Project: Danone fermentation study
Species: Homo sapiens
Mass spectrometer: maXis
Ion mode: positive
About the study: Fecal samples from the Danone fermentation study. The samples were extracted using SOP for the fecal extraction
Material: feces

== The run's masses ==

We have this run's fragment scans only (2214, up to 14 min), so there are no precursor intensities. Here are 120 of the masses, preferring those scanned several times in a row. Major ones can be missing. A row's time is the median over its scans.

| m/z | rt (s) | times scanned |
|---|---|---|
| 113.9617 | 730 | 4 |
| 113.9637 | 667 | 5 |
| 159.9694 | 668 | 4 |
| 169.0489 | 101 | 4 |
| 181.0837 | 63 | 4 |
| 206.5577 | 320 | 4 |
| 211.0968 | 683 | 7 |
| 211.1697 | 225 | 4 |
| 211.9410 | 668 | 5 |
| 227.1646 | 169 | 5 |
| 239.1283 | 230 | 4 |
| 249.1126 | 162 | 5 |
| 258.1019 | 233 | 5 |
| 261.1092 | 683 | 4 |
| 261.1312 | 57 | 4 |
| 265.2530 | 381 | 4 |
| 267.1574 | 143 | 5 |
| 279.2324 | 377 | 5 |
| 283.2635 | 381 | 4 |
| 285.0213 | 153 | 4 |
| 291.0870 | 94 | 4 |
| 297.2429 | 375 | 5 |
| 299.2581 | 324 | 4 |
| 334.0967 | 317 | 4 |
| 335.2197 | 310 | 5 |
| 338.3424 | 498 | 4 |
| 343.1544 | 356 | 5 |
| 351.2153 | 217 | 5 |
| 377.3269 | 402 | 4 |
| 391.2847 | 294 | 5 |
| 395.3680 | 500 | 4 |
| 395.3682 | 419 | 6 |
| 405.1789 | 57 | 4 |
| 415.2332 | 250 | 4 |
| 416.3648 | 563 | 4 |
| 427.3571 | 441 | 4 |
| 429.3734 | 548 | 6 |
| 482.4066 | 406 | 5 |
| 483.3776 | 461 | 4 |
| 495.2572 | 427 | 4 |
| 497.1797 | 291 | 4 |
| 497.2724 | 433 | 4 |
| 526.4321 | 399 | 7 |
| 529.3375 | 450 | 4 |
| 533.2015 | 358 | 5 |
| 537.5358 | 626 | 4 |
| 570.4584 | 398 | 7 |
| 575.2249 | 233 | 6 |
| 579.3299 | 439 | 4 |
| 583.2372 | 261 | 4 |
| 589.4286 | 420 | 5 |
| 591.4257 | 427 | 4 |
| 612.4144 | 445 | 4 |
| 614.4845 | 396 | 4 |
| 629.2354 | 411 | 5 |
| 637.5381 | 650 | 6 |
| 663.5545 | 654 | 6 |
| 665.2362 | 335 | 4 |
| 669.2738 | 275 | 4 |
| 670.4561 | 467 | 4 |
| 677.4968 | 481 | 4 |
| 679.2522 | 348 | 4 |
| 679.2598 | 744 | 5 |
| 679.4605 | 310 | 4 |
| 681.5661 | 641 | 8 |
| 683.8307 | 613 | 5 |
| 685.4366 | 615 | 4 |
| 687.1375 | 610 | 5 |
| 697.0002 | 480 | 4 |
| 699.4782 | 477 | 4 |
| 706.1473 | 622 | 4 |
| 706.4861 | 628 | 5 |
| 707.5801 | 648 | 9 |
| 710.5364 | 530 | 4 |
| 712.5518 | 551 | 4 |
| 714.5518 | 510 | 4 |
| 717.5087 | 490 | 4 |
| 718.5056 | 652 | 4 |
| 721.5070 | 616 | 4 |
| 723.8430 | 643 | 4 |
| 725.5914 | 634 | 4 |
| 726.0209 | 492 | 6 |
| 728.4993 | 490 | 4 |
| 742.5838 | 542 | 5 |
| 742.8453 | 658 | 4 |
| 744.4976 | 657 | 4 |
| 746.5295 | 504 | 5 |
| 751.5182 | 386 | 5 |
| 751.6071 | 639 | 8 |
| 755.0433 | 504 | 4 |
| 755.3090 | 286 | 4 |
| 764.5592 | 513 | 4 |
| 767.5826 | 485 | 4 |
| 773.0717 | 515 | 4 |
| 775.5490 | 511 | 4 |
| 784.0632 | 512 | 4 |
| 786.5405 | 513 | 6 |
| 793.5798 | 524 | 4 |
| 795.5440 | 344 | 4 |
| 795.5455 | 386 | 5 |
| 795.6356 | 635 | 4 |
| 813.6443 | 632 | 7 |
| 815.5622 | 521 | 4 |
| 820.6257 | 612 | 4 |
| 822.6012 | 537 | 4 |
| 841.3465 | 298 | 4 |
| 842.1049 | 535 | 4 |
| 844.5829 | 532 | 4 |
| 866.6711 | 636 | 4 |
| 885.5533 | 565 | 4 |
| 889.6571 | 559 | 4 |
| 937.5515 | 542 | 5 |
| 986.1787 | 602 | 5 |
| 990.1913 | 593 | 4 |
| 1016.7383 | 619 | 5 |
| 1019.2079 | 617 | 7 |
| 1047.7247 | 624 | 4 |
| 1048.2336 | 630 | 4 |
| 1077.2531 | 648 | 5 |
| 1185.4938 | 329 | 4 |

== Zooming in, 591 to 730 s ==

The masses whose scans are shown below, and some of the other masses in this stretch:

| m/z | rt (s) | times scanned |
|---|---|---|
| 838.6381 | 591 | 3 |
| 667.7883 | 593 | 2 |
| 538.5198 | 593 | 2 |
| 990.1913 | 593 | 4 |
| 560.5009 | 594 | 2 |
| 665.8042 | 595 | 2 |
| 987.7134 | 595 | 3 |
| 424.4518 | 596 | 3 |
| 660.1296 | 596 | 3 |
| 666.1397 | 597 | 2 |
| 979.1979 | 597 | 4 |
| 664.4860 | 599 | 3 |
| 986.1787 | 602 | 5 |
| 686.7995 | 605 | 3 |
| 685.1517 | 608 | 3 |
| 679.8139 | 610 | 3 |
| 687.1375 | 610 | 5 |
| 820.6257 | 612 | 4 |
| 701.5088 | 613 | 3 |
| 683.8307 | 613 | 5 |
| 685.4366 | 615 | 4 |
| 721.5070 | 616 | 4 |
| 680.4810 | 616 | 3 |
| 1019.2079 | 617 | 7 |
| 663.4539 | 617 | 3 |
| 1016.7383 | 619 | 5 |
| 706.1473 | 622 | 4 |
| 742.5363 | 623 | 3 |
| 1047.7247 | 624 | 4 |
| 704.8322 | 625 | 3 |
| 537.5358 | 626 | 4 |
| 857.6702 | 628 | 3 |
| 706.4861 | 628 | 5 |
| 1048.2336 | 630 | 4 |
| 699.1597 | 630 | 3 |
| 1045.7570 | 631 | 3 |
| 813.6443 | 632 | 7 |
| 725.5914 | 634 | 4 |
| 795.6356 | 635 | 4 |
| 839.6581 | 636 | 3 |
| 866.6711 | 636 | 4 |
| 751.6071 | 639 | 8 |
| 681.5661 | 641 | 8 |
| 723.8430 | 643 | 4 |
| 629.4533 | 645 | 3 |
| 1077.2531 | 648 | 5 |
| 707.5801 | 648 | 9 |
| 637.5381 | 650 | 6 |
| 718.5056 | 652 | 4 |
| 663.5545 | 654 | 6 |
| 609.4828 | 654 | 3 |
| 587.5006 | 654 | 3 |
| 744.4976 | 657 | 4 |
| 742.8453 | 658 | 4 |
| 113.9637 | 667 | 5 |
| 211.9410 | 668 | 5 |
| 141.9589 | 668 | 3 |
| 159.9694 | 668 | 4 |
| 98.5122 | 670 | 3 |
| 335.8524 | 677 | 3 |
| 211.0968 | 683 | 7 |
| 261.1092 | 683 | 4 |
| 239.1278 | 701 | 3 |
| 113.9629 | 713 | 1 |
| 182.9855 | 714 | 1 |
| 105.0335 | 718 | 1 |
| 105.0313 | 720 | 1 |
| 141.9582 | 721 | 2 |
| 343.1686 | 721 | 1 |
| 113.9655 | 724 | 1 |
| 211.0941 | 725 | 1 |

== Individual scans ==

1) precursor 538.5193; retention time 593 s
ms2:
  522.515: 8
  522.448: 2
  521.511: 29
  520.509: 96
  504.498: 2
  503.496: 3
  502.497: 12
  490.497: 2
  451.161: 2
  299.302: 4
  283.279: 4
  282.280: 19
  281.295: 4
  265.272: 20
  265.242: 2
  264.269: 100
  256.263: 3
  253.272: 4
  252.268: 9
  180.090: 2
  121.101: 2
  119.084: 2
ceramide; Cer 18:1;O2/16:0; C34H67NO3; [M+H]+.
Peaks:
- m/z 252.268 C17H34N+
- m/z 264.269 C18H34N+
- m/z 282.280 C18H36NO+
- m/z 520.509 C34H66NO2+ (H2O lost)

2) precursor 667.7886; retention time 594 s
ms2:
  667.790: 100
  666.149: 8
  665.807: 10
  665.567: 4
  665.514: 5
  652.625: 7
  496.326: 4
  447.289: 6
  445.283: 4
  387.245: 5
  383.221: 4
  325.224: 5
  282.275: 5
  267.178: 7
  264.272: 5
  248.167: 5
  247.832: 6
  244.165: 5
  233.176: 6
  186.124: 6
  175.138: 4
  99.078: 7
Likely inorganic or metal-containing ion. A better scan would help confirm this. (p = 0.69)

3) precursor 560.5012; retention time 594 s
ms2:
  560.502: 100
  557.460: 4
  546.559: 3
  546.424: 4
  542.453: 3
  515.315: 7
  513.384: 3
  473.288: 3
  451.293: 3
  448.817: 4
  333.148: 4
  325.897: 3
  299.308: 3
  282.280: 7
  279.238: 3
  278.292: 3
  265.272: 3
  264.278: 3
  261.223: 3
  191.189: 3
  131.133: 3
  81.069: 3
Comes out with scan 1, and the two masses fit one molecule, C34H67NO3, as [M+H]+ there and [M+Na]+ here. That would make the ion C34H67NNaO3+.

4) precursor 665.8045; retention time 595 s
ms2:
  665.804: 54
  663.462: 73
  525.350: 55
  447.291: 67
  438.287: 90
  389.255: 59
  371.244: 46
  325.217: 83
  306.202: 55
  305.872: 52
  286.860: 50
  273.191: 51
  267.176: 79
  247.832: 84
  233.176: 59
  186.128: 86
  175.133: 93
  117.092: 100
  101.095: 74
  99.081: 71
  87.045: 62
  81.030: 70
Likely inorganic or metal-containing ion. A better scan would help confirm this. (p = 0.65)

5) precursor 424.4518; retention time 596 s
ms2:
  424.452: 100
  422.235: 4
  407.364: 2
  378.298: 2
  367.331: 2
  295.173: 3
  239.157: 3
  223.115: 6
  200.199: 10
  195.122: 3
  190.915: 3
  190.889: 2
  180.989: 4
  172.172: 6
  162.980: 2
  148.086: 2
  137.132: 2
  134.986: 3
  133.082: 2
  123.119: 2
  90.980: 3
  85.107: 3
Best ion formula, uncertain: C28H58NO+. A better scan would help confirm this.

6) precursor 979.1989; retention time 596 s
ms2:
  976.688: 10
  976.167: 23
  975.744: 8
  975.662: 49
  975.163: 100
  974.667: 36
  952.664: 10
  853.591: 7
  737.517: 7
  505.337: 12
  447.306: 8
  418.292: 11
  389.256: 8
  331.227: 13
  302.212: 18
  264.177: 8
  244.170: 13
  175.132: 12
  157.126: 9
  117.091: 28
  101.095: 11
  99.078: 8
By mass alone: 117.091 C6H13O2+.

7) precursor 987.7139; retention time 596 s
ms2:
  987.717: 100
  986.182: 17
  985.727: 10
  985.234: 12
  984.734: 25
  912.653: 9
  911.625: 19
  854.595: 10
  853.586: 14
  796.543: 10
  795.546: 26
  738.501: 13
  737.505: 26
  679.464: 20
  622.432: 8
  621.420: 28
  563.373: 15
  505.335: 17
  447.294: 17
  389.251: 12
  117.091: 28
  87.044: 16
By mass alone: 117.091 C6H13O2+, 87.044 C4H7O2+.

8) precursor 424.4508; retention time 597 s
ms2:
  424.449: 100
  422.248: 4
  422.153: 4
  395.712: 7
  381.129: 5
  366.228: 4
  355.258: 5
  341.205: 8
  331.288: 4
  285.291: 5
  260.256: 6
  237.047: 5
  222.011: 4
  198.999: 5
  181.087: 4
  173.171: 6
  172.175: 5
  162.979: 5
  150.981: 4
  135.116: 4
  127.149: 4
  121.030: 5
Best ion formula, uncertain: C28H58NO+. A better scan would help confirm this.

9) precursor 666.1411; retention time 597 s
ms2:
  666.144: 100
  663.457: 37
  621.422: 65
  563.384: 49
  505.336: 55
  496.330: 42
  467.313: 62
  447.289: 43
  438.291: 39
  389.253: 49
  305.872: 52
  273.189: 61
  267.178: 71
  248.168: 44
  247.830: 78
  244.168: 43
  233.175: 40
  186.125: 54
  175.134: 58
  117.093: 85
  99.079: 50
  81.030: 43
Likely inorganic or metal-containing ion. A better scan would help confirm this. (p = 0.78)

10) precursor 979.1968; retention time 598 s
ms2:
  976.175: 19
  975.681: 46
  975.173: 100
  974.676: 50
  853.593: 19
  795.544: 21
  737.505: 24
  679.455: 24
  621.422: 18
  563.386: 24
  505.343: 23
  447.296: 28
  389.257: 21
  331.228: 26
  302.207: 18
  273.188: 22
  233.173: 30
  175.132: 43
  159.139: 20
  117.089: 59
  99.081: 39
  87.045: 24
By mass alone: 99.081 C6H11O+, 87.045 C4H7O2+.

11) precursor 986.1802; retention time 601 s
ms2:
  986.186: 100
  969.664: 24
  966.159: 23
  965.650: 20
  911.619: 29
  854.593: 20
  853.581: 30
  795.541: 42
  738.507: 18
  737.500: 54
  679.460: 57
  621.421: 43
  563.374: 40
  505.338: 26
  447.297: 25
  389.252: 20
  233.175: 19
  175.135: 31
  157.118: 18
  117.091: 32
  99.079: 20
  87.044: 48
By mass alone: 117.091 C6H13O2+, 87.044 C4H7O2+.

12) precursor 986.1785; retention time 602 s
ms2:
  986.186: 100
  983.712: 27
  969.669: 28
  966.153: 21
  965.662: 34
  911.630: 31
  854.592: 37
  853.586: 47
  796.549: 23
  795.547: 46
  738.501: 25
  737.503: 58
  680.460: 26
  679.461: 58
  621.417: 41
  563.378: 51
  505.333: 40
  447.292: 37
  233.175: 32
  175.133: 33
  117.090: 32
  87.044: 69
By mass alone: 87.044 C4H7O2+.

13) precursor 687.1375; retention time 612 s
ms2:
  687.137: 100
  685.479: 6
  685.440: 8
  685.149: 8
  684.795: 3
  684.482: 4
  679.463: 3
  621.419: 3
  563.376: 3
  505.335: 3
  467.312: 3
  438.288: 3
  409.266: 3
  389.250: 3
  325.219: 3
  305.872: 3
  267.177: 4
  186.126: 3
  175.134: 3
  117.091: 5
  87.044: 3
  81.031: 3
By mass alone: 117.091 C6H13O2+, 87.044 C4H7O2+.

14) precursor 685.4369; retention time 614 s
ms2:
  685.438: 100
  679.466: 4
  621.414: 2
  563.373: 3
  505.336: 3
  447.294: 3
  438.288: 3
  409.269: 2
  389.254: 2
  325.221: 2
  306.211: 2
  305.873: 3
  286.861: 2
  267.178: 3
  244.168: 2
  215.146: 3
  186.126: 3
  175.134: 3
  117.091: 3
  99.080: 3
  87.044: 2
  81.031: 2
Best ion formula, uncertain: C42H63NaO4P+. This ion alone may not settle the call.

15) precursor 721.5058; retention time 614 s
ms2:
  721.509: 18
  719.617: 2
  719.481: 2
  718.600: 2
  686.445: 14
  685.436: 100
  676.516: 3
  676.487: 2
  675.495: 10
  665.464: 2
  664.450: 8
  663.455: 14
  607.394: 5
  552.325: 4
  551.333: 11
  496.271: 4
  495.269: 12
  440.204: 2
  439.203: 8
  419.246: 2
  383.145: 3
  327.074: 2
Best ion formula, uncertain: C44H70N2O4P+. This ion alone may not settle the call. Much of the strong signal is not assigned to this ion.

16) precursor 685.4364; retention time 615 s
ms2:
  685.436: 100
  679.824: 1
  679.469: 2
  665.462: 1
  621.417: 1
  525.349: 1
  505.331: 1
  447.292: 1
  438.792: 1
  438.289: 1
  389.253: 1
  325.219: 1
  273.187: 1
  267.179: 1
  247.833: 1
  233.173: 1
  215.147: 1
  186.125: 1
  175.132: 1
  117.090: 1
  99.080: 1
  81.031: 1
Best ion formula, uncertain: C42H63NaO4P+. This ion alone may not settle the call.

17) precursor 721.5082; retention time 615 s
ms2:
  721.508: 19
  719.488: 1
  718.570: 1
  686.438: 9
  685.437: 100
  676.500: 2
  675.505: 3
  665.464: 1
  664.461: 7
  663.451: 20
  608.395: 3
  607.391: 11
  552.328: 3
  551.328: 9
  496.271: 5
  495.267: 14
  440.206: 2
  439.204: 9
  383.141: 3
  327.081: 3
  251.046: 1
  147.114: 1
Best ion formula, uncertain: C44H70N2O4P+. This ion alone may not settle the call. Much of the strong signal is not assigned to this ion.

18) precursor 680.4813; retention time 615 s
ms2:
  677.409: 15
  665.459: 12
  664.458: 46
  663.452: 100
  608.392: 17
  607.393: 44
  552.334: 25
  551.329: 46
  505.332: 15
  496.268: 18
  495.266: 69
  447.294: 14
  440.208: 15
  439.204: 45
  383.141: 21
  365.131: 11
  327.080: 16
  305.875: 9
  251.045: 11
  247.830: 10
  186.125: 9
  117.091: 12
[M+NH4]+ of C42H63O4P, probably Tris(2,4-di-tert-butylphenyl)phosphate, CC(C)(C)c1ccc(OP(=O)(Oc2ccc(C(C)(C)C)cc2C(C)(C)C)Oc2ccc(C(C)(C)C)cc2C(C)(C)C)c(C(C)(C)C)c1. (p = 0.76). Class: Organic phosphoric acids and derivatives.
Peaks:
- m/z 365.131 C22H22O3P+
- m/z 383.141 C22H24O4P+
- m/z 439.204 C26H32O4P+
- m/z 495.266 C30H40O4P+ (C12H27N lost)
- m/z 551.329 C34H48O4P+ (C8H19N lost)
- m/z 607.393 C38H56O4P+ (C4H11N lost)
- m/z 663.452 C42H64O4P+ (NH3 lost)
Ranked candidates for C42H63O4P [M+NH4]+:
- Tris(2,4-di-tert-butylphenyl)phosphate, CC(C)(C)c1ccc(OP(=O)(Oc2ccc(C(C)(C)C)cc2C(C)(C)C)Oc2ccc(C(C)(C)C)cc2C(C)(C)C)c(C(C)(C)C)c1: 0.76
- other: 0.24

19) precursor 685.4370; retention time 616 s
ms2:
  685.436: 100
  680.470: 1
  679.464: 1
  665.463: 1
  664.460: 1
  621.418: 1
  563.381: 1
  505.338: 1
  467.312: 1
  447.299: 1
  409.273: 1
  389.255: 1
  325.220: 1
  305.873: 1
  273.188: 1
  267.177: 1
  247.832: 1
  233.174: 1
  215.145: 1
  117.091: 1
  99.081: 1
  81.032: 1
Comes out with scan 18, and together they fit one molecule, C42H63O4P, as [M+NH4]+ there and [M+Na]+ here. So this ion is probably C42H63NaO4P+.

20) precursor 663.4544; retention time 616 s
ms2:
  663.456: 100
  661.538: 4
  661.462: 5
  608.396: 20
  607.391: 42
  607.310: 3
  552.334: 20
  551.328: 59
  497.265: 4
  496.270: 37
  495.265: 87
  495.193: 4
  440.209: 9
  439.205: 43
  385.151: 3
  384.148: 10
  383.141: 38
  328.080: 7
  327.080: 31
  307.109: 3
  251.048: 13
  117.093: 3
Comes out with scan 18, and together they fit one molecule, C42H63O4P, as [M+NH4]+ there and [M+H]+ here. Tris(2,4-di-tert-butylphenyl)phosphate, C42H63O4P, [M+H]+, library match (level 2). SMILES CC(C)(C)c1ccc(OP(=O)(Oc2ccc(C(C)(C)C)cc2C(C)(C)C)Oc2ccc(C(C)(C)C)cc2C(C)(C)C)c(C(C)(C)C)c1. (Organic acids and derivatives / Organic phosphoric acids and derivatives).
Peaks:
- m/z 383.141 C22H24O4P+
- m/z 384.148 C22H25O4P+•
- m/z 439.205 C26H32O4P+
- m/z 495.265 C30H40O4P+ (C12H24 lost)
- m/z 551.328 C34H48O4P+ (C8H16 lost)
- m/z 607.391 C38H56O4P+ (C4H8 lost)
- m/z 663.456 C42H64O4P+ (precursor)

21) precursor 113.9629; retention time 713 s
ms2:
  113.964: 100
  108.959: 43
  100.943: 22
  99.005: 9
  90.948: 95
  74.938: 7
Likely inorganic or metal-containing ion. (p = 0.80)

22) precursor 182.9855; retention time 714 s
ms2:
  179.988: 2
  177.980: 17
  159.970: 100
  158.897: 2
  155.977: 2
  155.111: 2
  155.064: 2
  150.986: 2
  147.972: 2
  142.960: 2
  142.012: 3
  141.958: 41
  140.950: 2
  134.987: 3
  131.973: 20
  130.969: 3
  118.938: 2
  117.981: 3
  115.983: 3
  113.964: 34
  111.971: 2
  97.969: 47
Likely inorganic or metal-containing ion. (p = 0.80)

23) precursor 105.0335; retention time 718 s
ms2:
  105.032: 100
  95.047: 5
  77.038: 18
Composition C7H5O+; not identified further. A better scan would help confirm this.

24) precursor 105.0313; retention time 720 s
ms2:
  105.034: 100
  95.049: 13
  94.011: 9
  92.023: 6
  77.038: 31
Best ion formula, uncertain: C7H5O+. (p = 0.84).
Peaks:
- m/z 77.038 C6H5+ (CO lost)
- m/z 105.034 C7H5O+ (precursor)

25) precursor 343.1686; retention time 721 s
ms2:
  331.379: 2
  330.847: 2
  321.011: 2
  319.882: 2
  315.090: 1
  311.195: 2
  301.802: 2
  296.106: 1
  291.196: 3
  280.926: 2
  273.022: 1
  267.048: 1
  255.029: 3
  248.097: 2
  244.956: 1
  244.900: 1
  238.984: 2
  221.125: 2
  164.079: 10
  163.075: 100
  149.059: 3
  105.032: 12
Ranked ion formulas (unconfirmed): C24H23O2+ 0.08.

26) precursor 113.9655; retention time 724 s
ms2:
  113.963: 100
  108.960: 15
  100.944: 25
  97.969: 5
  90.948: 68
Likely inorganic or metal-containing ion. A better scan would help confirm this. (p = 0.70)

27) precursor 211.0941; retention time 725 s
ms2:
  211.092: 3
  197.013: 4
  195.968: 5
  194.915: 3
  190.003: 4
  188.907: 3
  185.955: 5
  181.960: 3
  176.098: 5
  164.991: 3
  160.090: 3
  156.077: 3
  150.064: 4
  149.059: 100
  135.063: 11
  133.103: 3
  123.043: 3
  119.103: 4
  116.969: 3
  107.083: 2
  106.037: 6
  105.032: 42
Best ion formula, uncertain: C9H16NaO4+. A better scan would help confirm this.

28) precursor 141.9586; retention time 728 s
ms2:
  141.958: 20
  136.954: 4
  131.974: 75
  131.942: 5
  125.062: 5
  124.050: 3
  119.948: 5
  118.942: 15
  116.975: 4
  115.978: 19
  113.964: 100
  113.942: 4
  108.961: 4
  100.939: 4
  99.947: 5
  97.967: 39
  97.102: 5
Likely inorganic or metal-containing ion. (p = 0.80)

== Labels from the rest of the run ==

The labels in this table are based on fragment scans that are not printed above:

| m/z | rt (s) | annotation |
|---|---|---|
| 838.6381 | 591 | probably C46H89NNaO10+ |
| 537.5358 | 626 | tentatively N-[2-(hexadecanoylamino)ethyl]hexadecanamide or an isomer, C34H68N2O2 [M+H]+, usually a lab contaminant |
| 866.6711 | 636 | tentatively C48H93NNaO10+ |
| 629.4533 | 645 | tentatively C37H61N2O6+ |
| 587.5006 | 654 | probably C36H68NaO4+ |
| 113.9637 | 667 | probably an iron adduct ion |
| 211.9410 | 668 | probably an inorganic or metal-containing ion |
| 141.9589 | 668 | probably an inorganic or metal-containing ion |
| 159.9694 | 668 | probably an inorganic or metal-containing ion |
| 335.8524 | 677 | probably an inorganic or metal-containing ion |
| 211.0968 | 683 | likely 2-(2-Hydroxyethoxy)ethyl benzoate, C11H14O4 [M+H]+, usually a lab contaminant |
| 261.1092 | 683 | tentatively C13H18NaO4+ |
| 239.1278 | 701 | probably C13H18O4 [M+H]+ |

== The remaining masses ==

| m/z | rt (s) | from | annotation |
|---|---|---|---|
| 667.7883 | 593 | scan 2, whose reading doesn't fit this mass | unknown |
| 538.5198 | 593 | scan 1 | Cer 18:1;O2/16:0, C34H67NO3 [M+H]+ |
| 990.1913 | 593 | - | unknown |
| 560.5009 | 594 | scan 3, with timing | probably [M+Na]+ of the molecule that gives 538.5198 (Cer 18:1;O2/16:0) |
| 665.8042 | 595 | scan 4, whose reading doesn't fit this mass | unknown |
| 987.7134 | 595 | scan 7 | unknown |
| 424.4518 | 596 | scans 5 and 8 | tentatively C28H58NO+ |
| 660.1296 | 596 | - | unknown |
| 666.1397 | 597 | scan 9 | probably an inorganic or metal-containing ion |
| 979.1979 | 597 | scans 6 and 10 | unknown |
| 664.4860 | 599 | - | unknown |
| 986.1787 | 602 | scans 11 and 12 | unknown |
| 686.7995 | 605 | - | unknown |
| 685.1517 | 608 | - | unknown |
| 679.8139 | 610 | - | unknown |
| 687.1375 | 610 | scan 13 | unknown |
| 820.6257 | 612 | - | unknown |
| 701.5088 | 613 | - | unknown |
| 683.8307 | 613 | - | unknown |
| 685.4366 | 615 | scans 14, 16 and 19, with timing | probably [M+Na]+ of the molecule that gives 663.4539 (putatively Tris(2,4-di-tert-butylphenyl)phosphate), usually a lab contaminant |
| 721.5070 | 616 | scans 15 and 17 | tentatively C44H70N2O4P+ (the spectrum may be mixed) |
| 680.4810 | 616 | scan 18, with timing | probably [M+NH4]+ of the molecule that gives 663.4539 (putatively Tris(2,4-di-tert-butylphenyl)phosphate), usually a lab contaminant |
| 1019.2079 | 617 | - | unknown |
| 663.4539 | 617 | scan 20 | putatively Tris(2,4-di-tert-butylphenyl)phosphate, C42H63O4P [M+H]+, usually a lab contaminant |
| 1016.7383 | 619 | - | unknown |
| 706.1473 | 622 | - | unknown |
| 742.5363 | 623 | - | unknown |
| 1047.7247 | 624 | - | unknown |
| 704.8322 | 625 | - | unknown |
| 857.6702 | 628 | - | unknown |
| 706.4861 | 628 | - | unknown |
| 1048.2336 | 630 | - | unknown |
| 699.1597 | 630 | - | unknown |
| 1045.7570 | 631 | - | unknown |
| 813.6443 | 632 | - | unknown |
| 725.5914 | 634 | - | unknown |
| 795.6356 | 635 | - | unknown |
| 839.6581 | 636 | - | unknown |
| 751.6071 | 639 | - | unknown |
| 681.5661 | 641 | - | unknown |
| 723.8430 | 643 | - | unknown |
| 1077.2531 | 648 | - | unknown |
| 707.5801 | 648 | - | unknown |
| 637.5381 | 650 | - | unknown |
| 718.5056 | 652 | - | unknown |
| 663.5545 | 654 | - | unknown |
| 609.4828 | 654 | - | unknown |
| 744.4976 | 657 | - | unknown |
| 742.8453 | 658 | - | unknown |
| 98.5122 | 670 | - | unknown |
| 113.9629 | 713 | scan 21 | probably an inorganic or metal-containing ion |
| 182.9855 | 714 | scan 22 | probably an inorganic or metal-containing ion |
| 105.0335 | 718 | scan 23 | probably C7H5O+ |
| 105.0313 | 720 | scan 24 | tentatively C7H5O+ |
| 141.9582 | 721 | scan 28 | probably an inorganic or metal-containing ion |
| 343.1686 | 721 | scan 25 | unknown |
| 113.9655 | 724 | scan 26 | probably an inorganic or metal-containing ion |
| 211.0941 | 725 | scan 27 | tentatively C9H16NaO4+ |

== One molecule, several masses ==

- At 593 s, 2 masses probably come from one molecule, Cer 18:1;O2/16:0 (C34H67NO3): 538.5198 [M+H]+ and 560.5009 [M+Na]+.
- At 617 s, 3 masses probably come from one molecule, putatively Tris(2,4-di-tert-butylphenyl)phosphate (C42H63O4P), usually a lab contaminant: 663.4539 [M+H]+, 685.4366 [M+Na]+ and 680.4810 [M+NH4]+.